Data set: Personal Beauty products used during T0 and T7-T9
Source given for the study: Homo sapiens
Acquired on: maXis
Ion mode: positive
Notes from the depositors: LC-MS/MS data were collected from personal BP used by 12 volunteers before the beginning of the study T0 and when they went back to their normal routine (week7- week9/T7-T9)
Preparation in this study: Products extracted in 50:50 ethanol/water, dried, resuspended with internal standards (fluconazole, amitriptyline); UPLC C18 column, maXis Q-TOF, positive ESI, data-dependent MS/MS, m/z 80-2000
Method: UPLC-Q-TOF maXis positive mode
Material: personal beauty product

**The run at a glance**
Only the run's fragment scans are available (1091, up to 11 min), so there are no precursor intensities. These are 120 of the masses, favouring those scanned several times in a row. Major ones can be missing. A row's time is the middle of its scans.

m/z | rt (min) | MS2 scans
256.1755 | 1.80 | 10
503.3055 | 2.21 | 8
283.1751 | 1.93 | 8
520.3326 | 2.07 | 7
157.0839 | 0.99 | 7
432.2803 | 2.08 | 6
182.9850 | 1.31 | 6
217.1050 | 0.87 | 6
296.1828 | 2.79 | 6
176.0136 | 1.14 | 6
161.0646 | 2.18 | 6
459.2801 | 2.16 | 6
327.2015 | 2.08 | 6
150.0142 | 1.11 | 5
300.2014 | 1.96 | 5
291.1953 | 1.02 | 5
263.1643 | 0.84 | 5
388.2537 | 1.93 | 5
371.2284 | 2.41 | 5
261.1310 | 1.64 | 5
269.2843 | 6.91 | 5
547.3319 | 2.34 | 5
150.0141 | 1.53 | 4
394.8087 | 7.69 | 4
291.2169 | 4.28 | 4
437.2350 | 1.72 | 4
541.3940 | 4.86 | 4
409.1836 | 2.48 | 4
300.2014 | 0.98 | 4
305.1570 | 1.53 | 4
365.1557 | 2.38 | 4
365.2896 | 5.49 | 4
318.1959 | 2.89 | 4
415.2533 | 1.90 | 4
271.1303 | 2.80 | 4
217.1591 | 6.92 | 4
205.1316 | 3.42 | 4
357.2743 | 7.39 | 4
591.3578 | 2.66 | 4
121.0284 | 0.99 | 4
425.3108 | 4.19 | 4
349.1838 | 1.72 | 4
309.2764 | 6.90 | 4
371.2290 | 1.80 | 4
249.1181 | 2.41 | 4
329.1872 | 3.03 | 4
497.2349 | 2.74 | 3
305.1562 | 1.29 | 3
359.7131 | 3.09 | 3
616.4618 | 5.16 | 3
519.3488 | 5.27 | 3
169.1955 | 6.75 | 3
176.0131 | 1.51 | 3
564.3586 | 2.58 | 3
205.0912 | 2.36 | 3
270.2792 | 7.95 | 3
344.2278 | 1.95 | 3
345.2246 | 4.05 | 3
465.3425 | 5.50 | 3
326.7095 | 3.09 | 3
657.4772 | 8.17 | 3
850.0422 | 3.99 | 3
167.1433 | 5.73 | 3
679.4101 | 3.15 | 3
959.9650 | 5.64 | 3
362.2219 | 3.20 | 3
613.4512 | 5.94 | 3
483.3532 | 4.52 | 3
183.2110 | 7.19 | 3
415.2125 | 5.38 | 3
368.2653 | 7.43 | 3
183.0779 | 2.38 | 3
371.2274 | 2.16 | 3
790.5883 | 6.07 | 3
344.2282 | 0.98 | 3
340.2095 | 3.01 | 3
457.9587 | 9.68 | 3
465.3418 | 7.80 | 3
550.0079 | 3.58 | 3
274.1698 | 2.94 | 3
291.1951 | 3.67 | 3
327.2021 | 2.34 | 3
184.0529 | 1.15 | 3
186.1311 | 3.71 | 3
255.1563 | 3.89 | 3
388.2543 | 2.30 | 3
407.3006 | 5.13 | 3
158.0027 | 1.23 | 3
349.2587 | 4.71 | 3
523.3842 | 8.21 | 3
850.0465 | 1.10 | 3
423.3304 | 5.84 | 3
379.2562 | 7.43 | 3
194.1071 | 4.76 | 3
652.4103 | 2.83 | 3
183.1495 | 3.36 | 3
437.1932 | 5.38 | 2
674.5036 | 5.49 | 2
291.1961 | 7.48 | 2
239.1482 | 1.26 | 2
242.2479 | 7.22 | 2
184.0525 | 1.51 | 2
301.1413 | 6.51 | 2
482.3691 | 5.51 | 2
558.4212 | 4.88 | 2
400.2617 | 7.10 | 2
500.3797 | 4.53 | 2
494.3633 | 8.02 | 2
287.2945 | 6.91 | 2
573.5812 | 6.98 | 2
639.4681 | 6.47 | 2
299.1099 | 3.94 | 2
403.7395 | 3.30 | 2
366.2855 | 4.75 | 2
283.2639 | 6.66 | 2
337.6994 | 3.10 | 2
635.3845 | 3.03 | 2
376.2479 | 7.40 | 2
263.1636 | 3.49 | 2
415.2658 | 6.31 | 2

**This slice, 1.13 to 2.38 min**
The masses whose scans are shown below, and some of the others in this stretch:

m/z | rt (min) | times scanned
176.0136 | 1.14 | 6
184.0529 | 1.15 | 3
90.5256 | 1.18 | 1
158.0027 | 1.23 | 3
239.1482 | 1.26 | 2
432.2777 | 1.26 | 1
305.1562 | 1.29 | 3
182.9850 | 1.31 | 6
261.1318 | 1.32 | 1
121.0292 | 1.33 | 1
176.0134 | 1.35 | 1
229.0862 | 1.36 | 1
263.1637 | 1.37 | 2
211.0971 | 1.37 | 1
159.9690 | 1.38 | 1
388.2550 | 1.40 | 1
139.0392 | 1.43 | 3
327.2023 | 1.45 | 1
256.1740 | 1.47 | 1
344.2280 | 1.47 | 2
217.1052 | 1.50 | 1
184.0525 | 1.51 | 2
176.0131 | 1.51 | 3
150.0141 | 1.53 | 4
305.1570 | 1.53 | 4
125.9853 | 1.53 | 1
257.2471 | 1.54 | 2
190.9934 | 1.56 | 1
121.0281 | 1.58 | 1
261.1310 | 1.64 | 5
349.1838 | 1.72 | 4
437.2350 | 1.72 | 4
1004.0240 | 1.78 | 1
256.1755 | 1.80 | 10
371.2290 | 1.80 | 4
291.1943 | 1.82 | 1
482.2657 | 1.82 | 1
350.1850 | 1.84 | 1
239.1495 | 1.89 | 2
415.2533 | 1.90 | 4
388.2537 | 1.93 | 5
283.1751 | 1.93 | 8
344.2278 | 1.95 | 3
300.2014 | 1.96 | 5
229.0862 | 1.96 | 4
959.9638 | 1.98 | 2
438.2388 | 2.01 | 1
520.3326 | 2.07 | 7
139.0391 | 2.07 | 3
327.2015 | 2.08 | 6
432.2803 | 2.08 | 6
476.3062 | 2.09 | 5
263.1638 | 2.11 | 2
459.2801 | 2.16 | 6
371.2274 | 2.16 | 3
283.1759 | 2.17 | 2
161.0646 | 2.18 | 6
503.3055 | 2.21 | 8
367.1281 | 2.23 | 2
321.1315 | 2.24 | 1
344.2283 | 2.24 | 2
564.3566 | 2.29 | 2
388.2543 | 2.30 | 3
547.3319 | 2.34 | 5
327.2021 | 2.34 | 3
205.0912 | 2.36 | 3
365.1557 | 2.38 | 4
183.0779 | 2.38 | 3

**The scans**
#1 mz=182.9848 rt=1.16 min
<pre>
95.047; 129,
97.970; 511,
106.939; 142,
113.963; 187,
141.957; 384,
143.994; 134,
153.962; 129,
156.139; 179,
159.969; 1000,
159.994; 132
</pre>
Likely inorganic or metal-containing ion. A better scan would help confirm this. Confidence 0.76.

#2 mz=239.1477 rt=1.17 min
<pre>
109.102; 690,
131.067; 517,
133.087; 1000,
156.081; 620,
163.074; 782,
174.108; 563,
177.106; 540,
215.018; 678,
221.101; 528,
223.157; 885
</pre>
Fragments with one fitting formula: 109.102 C8H13+. Formula: undetermined. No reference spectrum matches.

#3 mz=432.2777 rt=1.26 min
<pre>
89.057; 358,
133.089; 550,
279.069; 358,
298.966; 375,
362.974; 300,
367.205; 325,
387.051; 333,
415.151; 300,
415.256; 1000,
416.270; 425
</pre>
Tentative composition C18H42NO10+. This spectrum alone may not be enough to confirm it. Some main peaks are unassigned, so the spectrum may be mixed.

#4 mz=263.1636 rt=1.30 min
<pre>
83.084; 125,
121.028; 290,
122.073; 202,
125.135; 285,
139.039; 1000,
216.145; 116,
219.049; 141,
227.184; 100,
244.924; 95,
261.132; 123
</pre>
Likely formula C16H22O3 ([M+H]+, ion C16H23O3+). Confidence 0.81.
Ranked candidates for C16H22O3 [M+H]+: Homosalate, CC1CC(OC(=O)c2ccccc2O)CC(C)(C)C1 0.39 | none of these 0.61
Assigned peaks: 83.084 = C6H11+ (loss of C10H12O3) | 121.028 = C7H5O2+ (loss of C9H18O) | 139.039 = C7H7O3+ (loss of C9H16)

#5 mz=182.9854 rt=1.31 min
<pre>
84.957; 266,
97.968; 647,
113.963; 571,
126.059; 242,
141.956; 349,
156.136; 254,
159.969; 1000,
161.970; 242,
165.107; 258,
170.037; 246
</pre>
Likely inorganic or metal-containing ion. A better scan would help confirm this. Confidence 0.77.

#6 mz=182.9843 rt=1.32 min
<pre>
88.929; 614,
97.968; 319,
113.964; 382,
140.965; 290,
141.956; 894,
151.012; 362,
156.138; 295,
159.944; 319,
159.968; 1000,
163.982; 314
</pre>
Likely inorganic or metal-containing ion. A better scan would help confirm this. Confidence 0.74.

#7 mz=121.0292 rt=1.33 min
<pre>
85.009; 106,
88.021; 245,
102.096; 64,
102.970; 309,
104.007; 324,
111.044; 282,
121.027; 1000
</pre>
Tentative composition C7H5O2+. Possibly formed in the source.

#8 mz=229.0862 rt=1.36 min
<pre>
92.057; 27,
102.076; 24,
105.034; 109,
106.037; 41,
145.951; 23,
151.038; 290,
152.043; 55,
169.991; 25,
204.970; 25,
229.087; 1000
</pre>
Likely formula C14H12O3 ([M+H]+, ion C14H13O3+). Confidence 0.90. Class: Benzene and substituted derivatives.
Ranked candidates for C14H12O3 [M+H]+: oxybenzone, COc1ccc(C(=O)c2ccccc2)c(O)c1 0.32 | (2-hydroxy-5-methoxyphenyl)-phenylmethanone, COc1ccc(O)c(C(=O)c2ccccc2)c1 0.06 | none of these 0.62
Assigned peaks: 105.034 = C7H5O+ (loss of C7H8O2) | 151.038 = C8H7O3+ (loss of C6H6) | 229.087 = C14H13O3+ (precursor)

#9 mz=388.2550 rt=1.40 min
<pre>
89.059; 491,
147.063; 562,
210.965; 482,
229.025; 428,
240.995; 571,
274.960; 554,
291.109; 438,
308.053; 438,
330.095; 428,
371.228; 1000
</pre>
Tentative composition C16H38NO9+. This spectrum alone may not be enough to confirm it. Some main peaks are unassigned, so the spectrum may be mixed.

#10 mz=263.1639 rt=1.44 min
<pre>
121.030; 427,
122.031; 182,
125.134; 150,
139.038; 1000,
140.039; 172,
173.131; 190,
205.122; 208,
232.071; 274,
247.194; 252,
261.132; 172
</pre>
Likely formula C16H22O3 ([M+H]+, ion C16H23O3+).

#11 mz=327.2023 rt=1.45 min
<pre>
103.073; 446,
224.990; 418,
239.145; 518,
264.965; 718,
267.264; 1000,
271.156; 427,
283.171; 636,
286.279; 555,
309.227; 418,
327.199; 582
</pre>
Tentative composition C14H31O8+. Some main peaks are unassigned, so the spectrum may be mixed.

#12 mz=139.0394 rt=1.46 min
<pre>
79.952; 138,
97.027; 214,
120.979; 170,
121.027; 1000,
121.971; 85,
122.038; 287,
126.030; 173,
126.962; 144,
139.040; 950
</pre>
Likely formula C7H6O3 ([M+H]+, ion C7H7O3+). Confidence 0.95.
Ranked candidates for C7H6O3 [M+H]+: Salicylic acid, O=C(O)c1ccccc1O 0.14 | 4-hydroxy-4,5-dihydrocyclopenta[b]furan-6-one, O=C1CC(O)c2ccoc21 0.07 | none of these 0.79
Assigned peaks: 121.027 = C7H5O2+ (loss of H2O) | 139.040 = C7H7O3+ (precursor)

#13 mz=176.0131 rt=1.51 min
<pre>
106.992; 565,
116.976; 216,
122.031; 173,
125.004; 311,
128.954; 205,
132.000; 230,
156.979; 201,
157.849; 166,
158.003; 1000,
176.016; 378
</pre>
Mass differences fit H2O to 158.003. Tentative formulas, best first: C4H6N3O3S+, score 0.60. The first would be C4H5N3O3S as [M+H]+. If C4H6N3O3S+: assigned ions: 158.003 C4H4N3O2S+, 116.976 C2HN2O2S+. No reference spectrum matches.

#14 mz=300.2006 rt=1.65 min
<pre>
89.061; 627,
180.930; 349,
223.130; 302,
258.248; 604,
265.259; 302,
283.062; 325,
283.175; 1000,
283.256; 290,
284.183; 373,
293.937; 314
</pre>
Mass differences fit NH3 to 283.175. Fragments with one fitting formula: 89.061 C4H9O2+. Often a marker: 89.061 (polyethylene glycol unit); isomers are possible. Formula: undetermined. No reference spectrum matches.

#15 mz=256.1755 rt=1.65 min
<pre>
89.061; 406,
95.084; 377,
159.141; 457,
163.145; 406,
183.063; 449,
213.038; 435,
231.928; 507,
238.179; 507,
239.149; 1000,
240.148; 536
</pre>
Mass differences fit NH3 to 239.149. Formula: undetermined. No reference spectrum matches.

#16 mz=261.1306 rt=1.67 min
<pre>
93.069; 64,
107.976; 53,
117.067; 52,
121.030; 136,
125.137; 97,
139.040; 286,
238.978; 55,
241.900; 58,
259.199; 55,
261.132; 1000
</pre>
Tentative composition C10H22NaO6+. This ion alone may not settle the call.

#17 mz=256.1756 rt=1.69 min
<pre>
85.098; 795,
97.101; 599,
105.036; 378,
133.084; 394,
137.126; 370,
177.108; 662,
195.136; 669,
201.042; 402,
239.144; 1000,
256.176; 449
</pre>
The ion is C10H26NO6+. A better scan would help confirm this. Some main peaks are unassigned, so the spectrum may be mixed.

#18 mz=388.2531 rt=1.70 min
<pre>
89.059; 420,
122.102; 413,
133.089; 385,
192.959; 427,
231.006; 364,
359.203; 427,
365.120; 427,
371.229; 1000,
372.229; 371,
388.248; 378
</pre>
Tentative composition C16H38NO9+. This spectrum alone may not be enough to confirm it. Some main peaks are unassigned, so the spectrum may be mixed.

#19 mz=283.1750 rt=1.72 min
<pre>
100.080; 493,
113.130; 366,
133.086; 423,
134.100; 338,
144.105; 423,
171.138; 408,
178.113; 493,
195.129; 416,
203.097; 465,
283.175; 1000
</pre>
Tentative composition C12H27O7+. A better scan would help confirm this. Some main peaks are unassigned, so the spectrum may be mixed.

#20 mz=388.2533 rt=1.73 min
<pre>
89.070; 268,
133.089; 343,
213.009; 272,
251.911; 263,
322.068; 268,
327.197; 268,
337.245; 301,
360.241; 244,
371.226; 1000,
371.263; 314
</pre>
Mass differences fit NH3 to 371.226. Fragments with one fitting formula: 89.070 C3H9N2O+. Formula: undetermined. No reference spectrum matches.

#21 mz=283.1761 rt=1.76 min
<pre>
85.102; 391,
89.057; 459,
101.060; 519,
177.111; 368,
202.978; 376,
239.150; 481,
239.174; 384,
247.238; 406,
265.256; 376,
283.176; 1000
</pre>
[M+H]+ of C12H26O7; a weak lead is Hexaethylene glycol, OCCOCCOCCOCCOCCOCCO or something close to it. Some main peaks are unassigned, so the spectrum may be mixed.

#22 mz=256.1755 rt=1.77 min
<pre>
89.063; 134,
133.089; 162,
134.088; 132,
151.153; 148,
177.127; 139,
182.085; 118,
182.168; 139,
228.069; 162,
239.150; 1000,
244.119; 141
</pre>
The ion is C10H26NO6+. A better scan would help confirm this. Some main peaks are unassigned, so the spectrum may be mixed.

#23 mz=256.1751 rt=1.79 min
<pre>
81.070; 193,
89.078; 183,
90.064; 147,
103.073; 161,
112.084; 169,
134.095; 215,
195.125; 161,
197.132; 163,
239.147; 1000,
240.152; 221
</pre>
The ion is C10H26NO6+. A better scan would help confirm this. Some main peaks are unassigned, so the spectrum may be mixed.

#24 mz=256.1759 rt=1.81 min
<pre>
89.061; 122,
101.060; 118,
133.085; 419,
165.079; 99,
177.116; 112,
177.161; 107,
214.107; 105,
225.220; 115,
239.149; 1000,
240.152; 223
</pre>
Likely pentaethylene glycol, OCCOCCOCCOCCOCCO (C10H22O6, [M+NH4]+). A better scan would help confirm this. Confidence 0.82.
Ranked candidates for C10H22O6 [M+NH4]+: pentaethylene glycol, OCCOCCOCCOCCOCCO 0.82 | none of these 0.18
Assigned peaks: 101.060 = C5H9O2+ | 133.085 = C6H13O3+ | 239.149 = C10H23O6+ (loss of NH3)

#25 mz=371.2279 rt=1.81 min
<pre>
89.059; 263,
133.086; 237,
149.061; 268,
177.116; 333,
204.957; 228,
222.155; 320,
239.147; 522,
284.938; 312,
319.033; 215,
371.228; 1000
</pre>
Fragments with one fitting formula: 89.059 C4H9O2+. Often a marker: 89.059 (polyethylene glycol unit); isomers are possible. Formula: undetermined. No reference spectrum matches.

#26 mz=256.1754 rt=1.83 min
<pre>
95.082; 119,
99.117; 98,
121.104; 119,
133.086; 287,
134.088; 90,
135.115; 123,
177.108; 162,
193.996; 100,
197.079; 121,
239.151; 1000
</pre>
Likely pentaethylene glycol, OCCOCCOCCOCCOCCO (C10H22O6, [M+NH4]+). A better scan would help confirm this. Confidence 0.82.
Ranked candidates for C10H22O6 [M+NH4]+: pentaethylene glycol, OCCOCCOCCOCCOCCO 0.82 | none of these 0.18
Assigned peaks: 99.117 = C7H15+ | 133.086 = C6H13O3+ | 239.151 = C10H23O6+ (loss of NH3)

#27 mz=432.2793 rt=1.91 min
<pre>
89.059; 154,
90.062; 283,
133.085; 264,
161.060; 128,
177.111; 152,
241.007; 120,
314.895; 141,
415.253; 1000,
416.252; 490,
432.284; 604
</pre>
The ion is C18H42NO10+. This ion alone may not settle the call. Confidence 0.93.
Assigned peaks: 89.059 = C4H9O2+ | 133.085 = C6H13O3+ | 161.060 = C10H9O2+ | 177.111 = C8H17O4+ | 415.253 = C18H39O10+ (loss of NH3) | 416.252 = C17H38NO10+ (loss of CH4) | 432.284 = C18H42NO10+ (precursor)

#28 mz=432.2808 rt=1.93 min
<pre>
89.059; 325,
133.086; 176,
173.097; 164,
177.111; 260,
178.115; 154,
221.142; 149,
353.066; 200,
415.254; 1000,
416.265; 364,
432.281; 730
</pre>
The ion is C18H42NO10+. This ion alone may not settle the call. Confidence 0.93.
Assigned peaks: 89.059 = C4H9O2+ | 133.086 = C6H13O3+ | 173.097 = C12H13O+ | 177.111 = C8H17O4+ | 415.254 = C18H39O10+ (loss of NH3) | 432.281 = C18H42NO10+ (precursor)

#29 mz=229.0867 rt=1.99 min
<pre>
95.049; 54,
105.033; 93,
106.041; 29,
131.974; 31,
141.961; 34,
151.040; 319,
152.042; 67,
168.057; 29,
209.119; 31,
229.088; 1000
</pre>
Likely formula C14H12O3 ([M+H]+, ion C14H13O3+). Confidence 0.81. Class: Benzene and substituted derivatives.
Ranked candidates for C14H12O3 [M+H]+: oxybenzone, COc1ccc(C(=O)c2ccccc2)c(O)c1 0.24 | (3-hydroxy-2-methoxyphenyl)-phenylmethanone, COc1c(O)cccc1C(=O)c1ccccc1 0.03 | none of these 0.73
Assigned peaks: 95.049 = C6H7O+ (loss of C8H6O2) | 105.033 = C7H5O+ (loss of C7H8O2) | 151.040 = C8H7O3+ (loss of C6H6) | 229.088 = C14H13O3+ (precursor)

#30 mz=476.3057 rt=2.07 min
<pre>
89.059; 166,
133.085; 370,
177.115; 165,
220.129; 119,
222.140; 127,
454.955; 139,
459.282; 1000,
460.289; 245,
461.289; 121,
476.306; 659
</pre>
Likely decaethylene glycol, OCCOCCOCCOCCOCCOCCOCCOCCOCCOCCO (C20H42O11, [M+NH4]+). A better scan would help confirm this. Confidence 0.79.
Ranked candidates for C20H42O11 [M+NH4]+: decaethylene glycol, OCCOCCOCCOCCOCCOCCOCCOCCOCCOCCO 0.79 | none of these 0.21
Assigned peaks: 89.059 = C4H9O2+ | 133.085 = C6H13O3+ | 459.282 = C20H43O11+ (loss of NH3) | 476.306 = C20H46NO11+ (precursor)

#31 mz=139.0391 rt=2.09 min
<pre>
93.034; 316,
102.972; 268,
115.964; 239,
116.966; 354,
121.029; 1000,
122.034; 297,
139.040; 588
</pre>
Likely formula C7H6O3 ([M+H]+, ion C7H7O3+). A better scan would help confirm this. Confidence 0.89.
Ranked candidates for C7H6O3 [M+H]+: Salicylic acid, O=C(O)c1ccccc1O 0.23 | (3-hydroperoxycyclohexa-2,4-dien-1-ylidene)methanone, O=C=C1C=C(OO)C=CC1 0.04 | none of these 0.73
Assigned peaks: 93.034 = C6H5O+ (loss of CH2O2) | 121.029 = C7H5O2+ (loss of H2O) | 139.040 = C7H7O3+ (precursor)

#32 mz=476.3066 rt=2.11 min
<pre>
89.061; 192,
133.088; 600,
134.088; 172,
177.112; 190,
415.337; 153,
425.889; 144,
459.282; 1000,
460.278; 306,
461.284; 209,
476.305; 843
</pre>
Tentative composition C20H46NO11+. Confidence 0.81. Class: Organooxygen compounds.
Assigned peaks: 89.061 = C4H9O2+ | 177.112 = C8H17O4+ | 459.282 = C20H43O11+ (loss of NH3) | 460.278 = C19H42NO11+ (loss of CH4) | 476.305 = C20H46NO11+ (precursor)

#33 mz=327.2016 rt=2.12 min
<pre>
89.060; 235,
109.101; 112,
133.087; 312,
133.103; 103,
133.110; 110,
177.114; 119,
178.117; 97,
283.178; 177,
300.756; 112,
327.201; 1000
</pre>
[M+H]+ of C14H30O8: heptaethylene glycol, OCCOCCOCCOCCOCCOCCOCCO, or an isomer much like it.

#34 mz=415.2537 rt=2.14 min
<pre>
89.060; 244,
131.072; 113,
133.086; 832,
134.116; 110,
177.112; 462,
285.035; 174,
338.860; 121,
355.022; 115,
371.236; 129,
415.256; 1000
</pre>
Likely Nonaethylene glycol, OCCOCCOCCOCCOCCOCCOCCOCCOCCO (C18H38O10, [M+H]+). Confidence 0.83. Class: Organooxygen compounds.
Ranked candidates for C18H38O10 [M+H]+: Nonaethylene glycol, OCCOCCOCCOCCOCCOCCOCCOCCOCCO 0.83 | OCCOCCOCCOCC(COCCO)COCCOCCOCCO 0.06 | none of these 0.11
Assigned peaks: 89.060 = C4H9O2+ | 133.086 = C6H13O3+ | 177.112 = C8H17O4+ | 415.256 = C18H39O10+ (precursor)

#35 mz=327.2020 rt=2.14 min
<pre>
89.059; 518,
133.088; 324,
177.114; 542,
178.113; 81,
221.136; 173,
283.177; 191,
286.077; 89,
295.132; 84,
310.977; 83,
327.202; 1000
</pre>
The ion is C14H31O8+. A better scan would help confirm this.

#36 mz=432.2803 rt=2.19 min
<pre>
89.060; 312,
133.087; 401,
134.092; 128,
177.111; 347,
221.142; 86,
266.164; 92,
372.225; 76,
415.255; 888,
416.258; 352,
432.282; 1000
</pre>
Likely Nonaethylene glycol, OCCOCCOCCOCCOCCOCCOCCOCCOCCO (C18H38O10, [M+NH4]+). Confidence 0.83. Class: Organooxygen compounds.
Ranked candidates for C18H38O10 [M+NH4]+: Nonaethylene glycol, OCCOCCOCCOCCOCCOCCOCCOCCOCCO 0.83 | none of these 0.17
Assigned peaks: 89.060 = C4H9O2+ | 133.087 = C6H13O3+ | 177.111 = C8H17O4+ | 372.225 = C15H34NO9+ (loss of C3H8O) | 415.255 = C18H39O10+ (loss of NH3) | 432.282 = C18H42NO10+ (precursor)

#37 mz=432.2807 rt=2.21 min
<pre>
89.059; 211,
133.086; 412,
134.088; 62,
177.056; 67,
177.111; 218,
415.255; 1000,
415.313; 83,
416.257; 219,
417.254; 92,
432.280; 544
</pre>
Likely Nonaethylene glycol, OCCOCCOCCOCCOCCOCCOCCOCCOCCO (C18H38O10, [M+NH4]+). Confidence 0.83. Class: Organooxygen compounds.
Ranked candidates for C18H38O10 [M+NH4]+: Nonaethylene glycol, OCCOCCOCCOCCOCCOCCOCCOCCOCCO 0.83 | none of these 0.17
Assigned peaks: 89.059 = C4H9O2+ | 133.086 = C6H13O3+ | 177.056 = C10H9O3+ | 177.111 = C8H17O4+ | 415.255 = C18H39O10+ (loss of NH3) | 432.280 = C18H42NO10+ (precursor)

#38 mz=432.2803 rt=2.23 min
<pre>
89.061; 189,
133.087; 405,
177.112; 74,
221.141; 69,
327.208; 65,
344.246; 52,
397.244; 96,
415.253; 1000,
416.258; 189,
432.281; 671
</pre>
Likely Nonaethylene glycol, OCCOCCOCCOCCOCCOCCOCCOCCOCCO (C18H38O10, [M+NH4]+). Confidence 0.83. Class: Organooxygen compounds.
Ranked candidates for C18H38O10 [M+NH4]+: Nonaethylene glycol, OCCOCCOCCOCCOCCOCCOCCOCCOCCO 0.83 | none of these 0.17
Assigned peaks: 89.061 = C4H9O2+ | 133.087 = C6H13O3+ | 177.112 = C8H17O4+ | 397.244 = C18H37O9+ (loss of H2O + NH3) | 415.253 = C18H39O10+ (loss of NH3) | 432.281 = C18H42NO10+ (precursor)

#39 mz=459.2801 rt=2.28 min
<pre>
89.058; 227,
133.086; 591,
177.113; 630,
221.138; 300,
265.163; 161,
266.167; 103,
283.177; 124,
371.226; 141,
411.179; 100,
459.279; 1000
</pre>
This mass peaks at the same time as that of scan 30, and the two masses fit one molecule, C20H42O11, as [M+NH4]+ there and [M+H]+ here. Tentative: decaethylene glycol (C20H42O11, [M+H]+), OCCOCCOCCOCCOCCOCCOCCOCCOCCOCCO, or a close isomer. Belongs to Organic oxygen compounds / Organooxygen compounds.
Assigned peaks: 133.086 = C6H13O3+ | 177.113 = C8H17O4+ | 221.138 = C10H21O5+ | 265.163 = C12H25O6+ (loss of C8H18O5) | 283.177 = C12H27O7+ (loss of C8H16O4) | 371.226 = C16H35O9+ (loss of C4H8O2) | 459.279 = C20H43O11+ (precursor)

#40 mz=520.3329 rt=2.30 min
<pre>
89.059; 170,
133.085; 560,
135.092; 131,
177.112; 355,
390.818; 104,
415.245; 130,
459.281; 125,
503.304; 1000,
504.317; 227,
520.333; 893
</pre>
Likely undecaethylene glycol, OCCOCCOCCOCCOCCOCCOCCOCCOCCOCCOCCO (C22H46O12, [M+NH4]+). Confidence 0.85.
Ranked candidates for C22H46O12 [M+NH4]+: undecaethylene glycol, OCCOCCOCCOCCOCCOCCOCCOCCOCCOCCOCCO 0.85 | none of these 0.15
Assigned peaks: 89.059 = C4H9O2+ | 133.085 = C6H13O3+ | 177.112 = C8H17O4+ | 459.281 = C20H43O11+ (loss of C2H7NO) | 503.304 = C22H47O12+ (loss of NH3) | 520.333 = C22H50NO12+ (precursor)

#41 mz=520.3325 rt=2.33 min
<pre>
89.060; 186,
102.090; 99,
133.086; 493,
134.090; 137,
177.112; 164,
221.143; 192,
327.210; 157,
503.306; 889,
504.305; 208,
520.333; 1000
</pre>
Tentative composition C22H50NO12+. Confidence 0.89. Class: Organooxygen compounds.
Assigned peaks: 89.060 = C4H9O2+ | 133.086 = C6H13O3+ | 177.112 = C8H17O4+ | 503.306 = C22H47O12+ (loss of NH3) | 504.305 = C21H46NO12+ (loss of CH4) | 520.333 = C22H50NO12+ (precursor)

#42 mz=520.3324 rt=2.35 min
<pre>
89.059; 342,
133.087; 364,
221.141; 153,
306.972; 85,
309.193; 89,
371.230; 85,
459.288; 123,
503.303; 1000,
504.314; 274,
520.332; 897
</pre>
The ion is C22H50NO12+. Confidence 1.00. Class: Organooxygen compounds.
Assigned peaks: 89.059 = C4H9O2+ | 503.303 = C22H47O12+ (loss of NH3) | 520.332 = C22H50NO12+ (precursor)

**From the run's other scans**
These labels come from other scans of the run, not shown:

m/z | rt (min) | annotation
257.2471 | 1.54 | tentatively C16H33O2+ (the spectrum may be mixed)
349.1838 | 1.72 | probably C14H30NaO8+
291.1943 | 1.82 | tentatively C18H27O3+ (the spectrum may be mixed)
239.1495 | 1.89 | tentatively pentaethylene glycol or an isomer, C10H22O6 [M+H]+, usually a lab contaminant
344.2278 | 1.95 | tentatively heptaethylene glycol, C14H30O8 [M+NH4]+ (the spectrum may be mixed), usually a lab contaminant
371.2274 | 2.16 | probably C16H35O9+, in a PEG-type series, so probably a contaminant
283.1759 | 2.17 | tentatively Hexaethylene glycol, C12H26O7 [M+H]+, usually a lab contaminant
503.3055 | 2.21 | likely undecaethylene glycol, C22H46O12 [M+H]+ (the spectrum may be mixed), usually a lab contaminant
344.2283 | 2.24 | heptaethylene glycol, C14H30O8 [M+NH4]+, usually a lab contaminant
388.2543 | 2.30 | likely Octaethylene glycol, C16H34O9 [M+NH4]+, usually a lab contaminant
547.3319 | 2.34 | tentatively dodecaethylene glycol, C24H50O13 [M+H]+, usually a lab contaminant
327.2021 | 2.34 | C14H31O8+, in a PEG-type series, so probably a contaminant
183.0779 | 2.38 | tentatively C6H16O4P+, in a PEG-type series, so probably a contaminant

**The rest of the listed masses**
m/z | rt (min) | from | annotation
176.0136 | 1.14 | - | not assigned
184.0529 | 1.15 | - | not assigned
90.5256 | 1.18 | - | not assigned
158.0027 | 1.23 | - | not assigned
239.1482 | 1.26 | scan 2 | not assigned
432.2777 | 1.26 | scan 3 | tentatively C18H42NO10+ (the spectrum may be mixed)
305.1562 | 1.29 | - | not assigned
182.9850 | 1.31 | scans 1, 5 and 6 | probably an inorganic or metal-containing ion
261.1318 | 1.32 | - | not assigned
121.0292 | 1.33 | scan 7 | tentatively C7H5O2+
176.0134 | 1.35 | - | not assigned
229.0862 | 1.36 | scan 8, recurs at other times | probably C14H12O3 [M+H]+ (perhaps background, or a peak's tail)
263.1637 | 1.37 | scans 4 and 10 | probably C16H22O3 [M+H]+
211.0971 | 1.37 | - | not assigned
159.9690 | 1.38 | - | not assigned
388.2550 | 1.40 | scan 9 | tentatively C16H38NO9+ (the spectrum may be mixed)
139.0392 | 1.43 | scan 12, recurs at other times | probably C7H6O3 [M+H]+ (perhaps background, or a peak's tail)
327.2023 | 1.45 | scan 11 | tentatively C14H31O8+ (the spectrum may be mixed)
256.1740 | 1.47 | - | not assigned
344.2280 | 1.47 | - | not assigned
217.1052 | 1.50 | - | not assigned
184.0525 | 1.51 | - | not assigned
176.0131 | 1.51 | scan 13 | not assigned
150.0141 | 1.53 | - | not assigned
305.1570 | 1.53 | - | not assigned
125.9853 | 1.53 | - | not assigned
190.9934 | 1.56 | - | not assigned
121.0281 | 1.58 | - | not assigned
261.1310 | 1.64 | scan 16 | tentatively C10H22NaO6+
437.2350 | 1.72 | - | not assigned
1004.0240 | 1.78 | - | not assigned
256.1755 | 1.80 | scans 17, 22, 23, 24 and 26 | likely pentaethylene glycol, C10H22O6 [M+NH4]+, usually a lab contaminant
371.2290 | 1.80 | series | probably a PEG-type polymer or detergent, one of a series 44.026 Da apart in neutral mass
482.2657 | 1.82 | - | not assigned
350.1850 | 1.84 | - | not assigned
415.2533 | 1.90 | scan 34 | likely Nonaethylene glycol, C18H38O10 [M+H]+, usually a lab contaminant
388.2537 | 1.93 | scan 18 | tentatively C16H38NO9+ (the spectrum may be mixed), in a PEG-type series, so probably a contaminant
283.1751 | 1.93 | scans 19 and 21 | tentatively Hexaethylene glycol or an isomer, C12H26O7 [M+H]+ (the spectrum may be mixed), usually a lab contaminant
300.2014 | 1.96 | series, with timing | probably [M+NH4]+ of the molecule that gives 283.1751 (tentatively Hexaethylene glycol or an isomer), usually a lab contaminant
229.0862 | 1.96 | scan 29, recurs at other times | probably C14H12O3 [M+H]+ (perhaps background, or a peak's tail)
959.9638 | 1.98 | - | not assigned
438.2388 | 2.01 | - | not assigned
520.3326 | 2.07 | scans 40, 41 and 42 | likely undecaethylene glycol, C22H46O12 [M+NH4]+, usually a lab contaminant
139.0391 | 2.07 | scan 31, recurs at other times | probably C7H6O3 [M+H]+ (perhaps background, or a peak's tail)
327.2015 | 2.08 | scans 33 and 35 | likely heptaethylene glycol or an isomer, C14H30O8 [M+H]+, usually a lab contaminant
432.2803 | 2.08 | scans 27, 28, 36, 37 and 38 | likely Nonaethylene glycol, C18H38O10 [M+NH4]+, usually a lab contaminant
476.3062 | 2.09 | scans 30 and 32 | likely decaethylene glycol, C20H42O11 [M+NH4]+, usually a lab contaminant
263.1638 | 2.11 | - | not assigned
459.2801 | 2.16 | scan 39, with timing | probably [M+H]+ of the molecule that gives 476.3062 (likely decaethylene glycol), usually a lab contaminant
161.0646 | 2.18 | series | probably a PEG-type polymer or detergent, one of a series 44.026 Da apart in neutral mass
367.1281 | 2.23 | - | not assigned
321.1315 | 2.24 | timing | probably [M+K]+ of the molecule that gives 283.1759 (tentatively Hexaethylene glycol), usually a lab contaminant
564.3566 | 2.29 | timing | probably [M+NH4]+ of the molecule that gives 547.3319 (tentatively dodecaethylene glycol), usually a lab contaminant
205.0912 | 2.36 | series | probably a PEG-type polymer or detergent, one of a series 44.026 Da apart in neutral mass
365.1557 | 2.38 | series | probably a PEG-type polymer or detergent, one of a series 44.026 Da apart in neutral mass

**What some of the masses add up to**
- At 1.93 min, 2 masses probably come from one molecule, tentatively Hexaethylene glycol or an isomer (C12H26O7), usually a lab contaminant: 283.1751 [M+H]+ and 300.2014 [M+NH4]+.
- At 2.09 min, 2 masses probably come from one molecule, likely decaethylene glycol (C20H42O11), usually a lab contaminant: 476.3062 [M+NH4]+ and 459.2801 [M+H]+.
- At 2.17 min, 2 masses probably come from one molecule, tentatively Hexaethylene glycol (C12H26O7), usually a lab contaminant: 283.1759 [M+H]+ and 321.1315 [M+K]+.
- At 2.34 min, 2 masses probably come from one molecule, tentatively dodecaethylene glycol (C24H50O13), usually a lab contaminant: 547.3319 [M+H]+ and 564.3566 [M+NH4]+.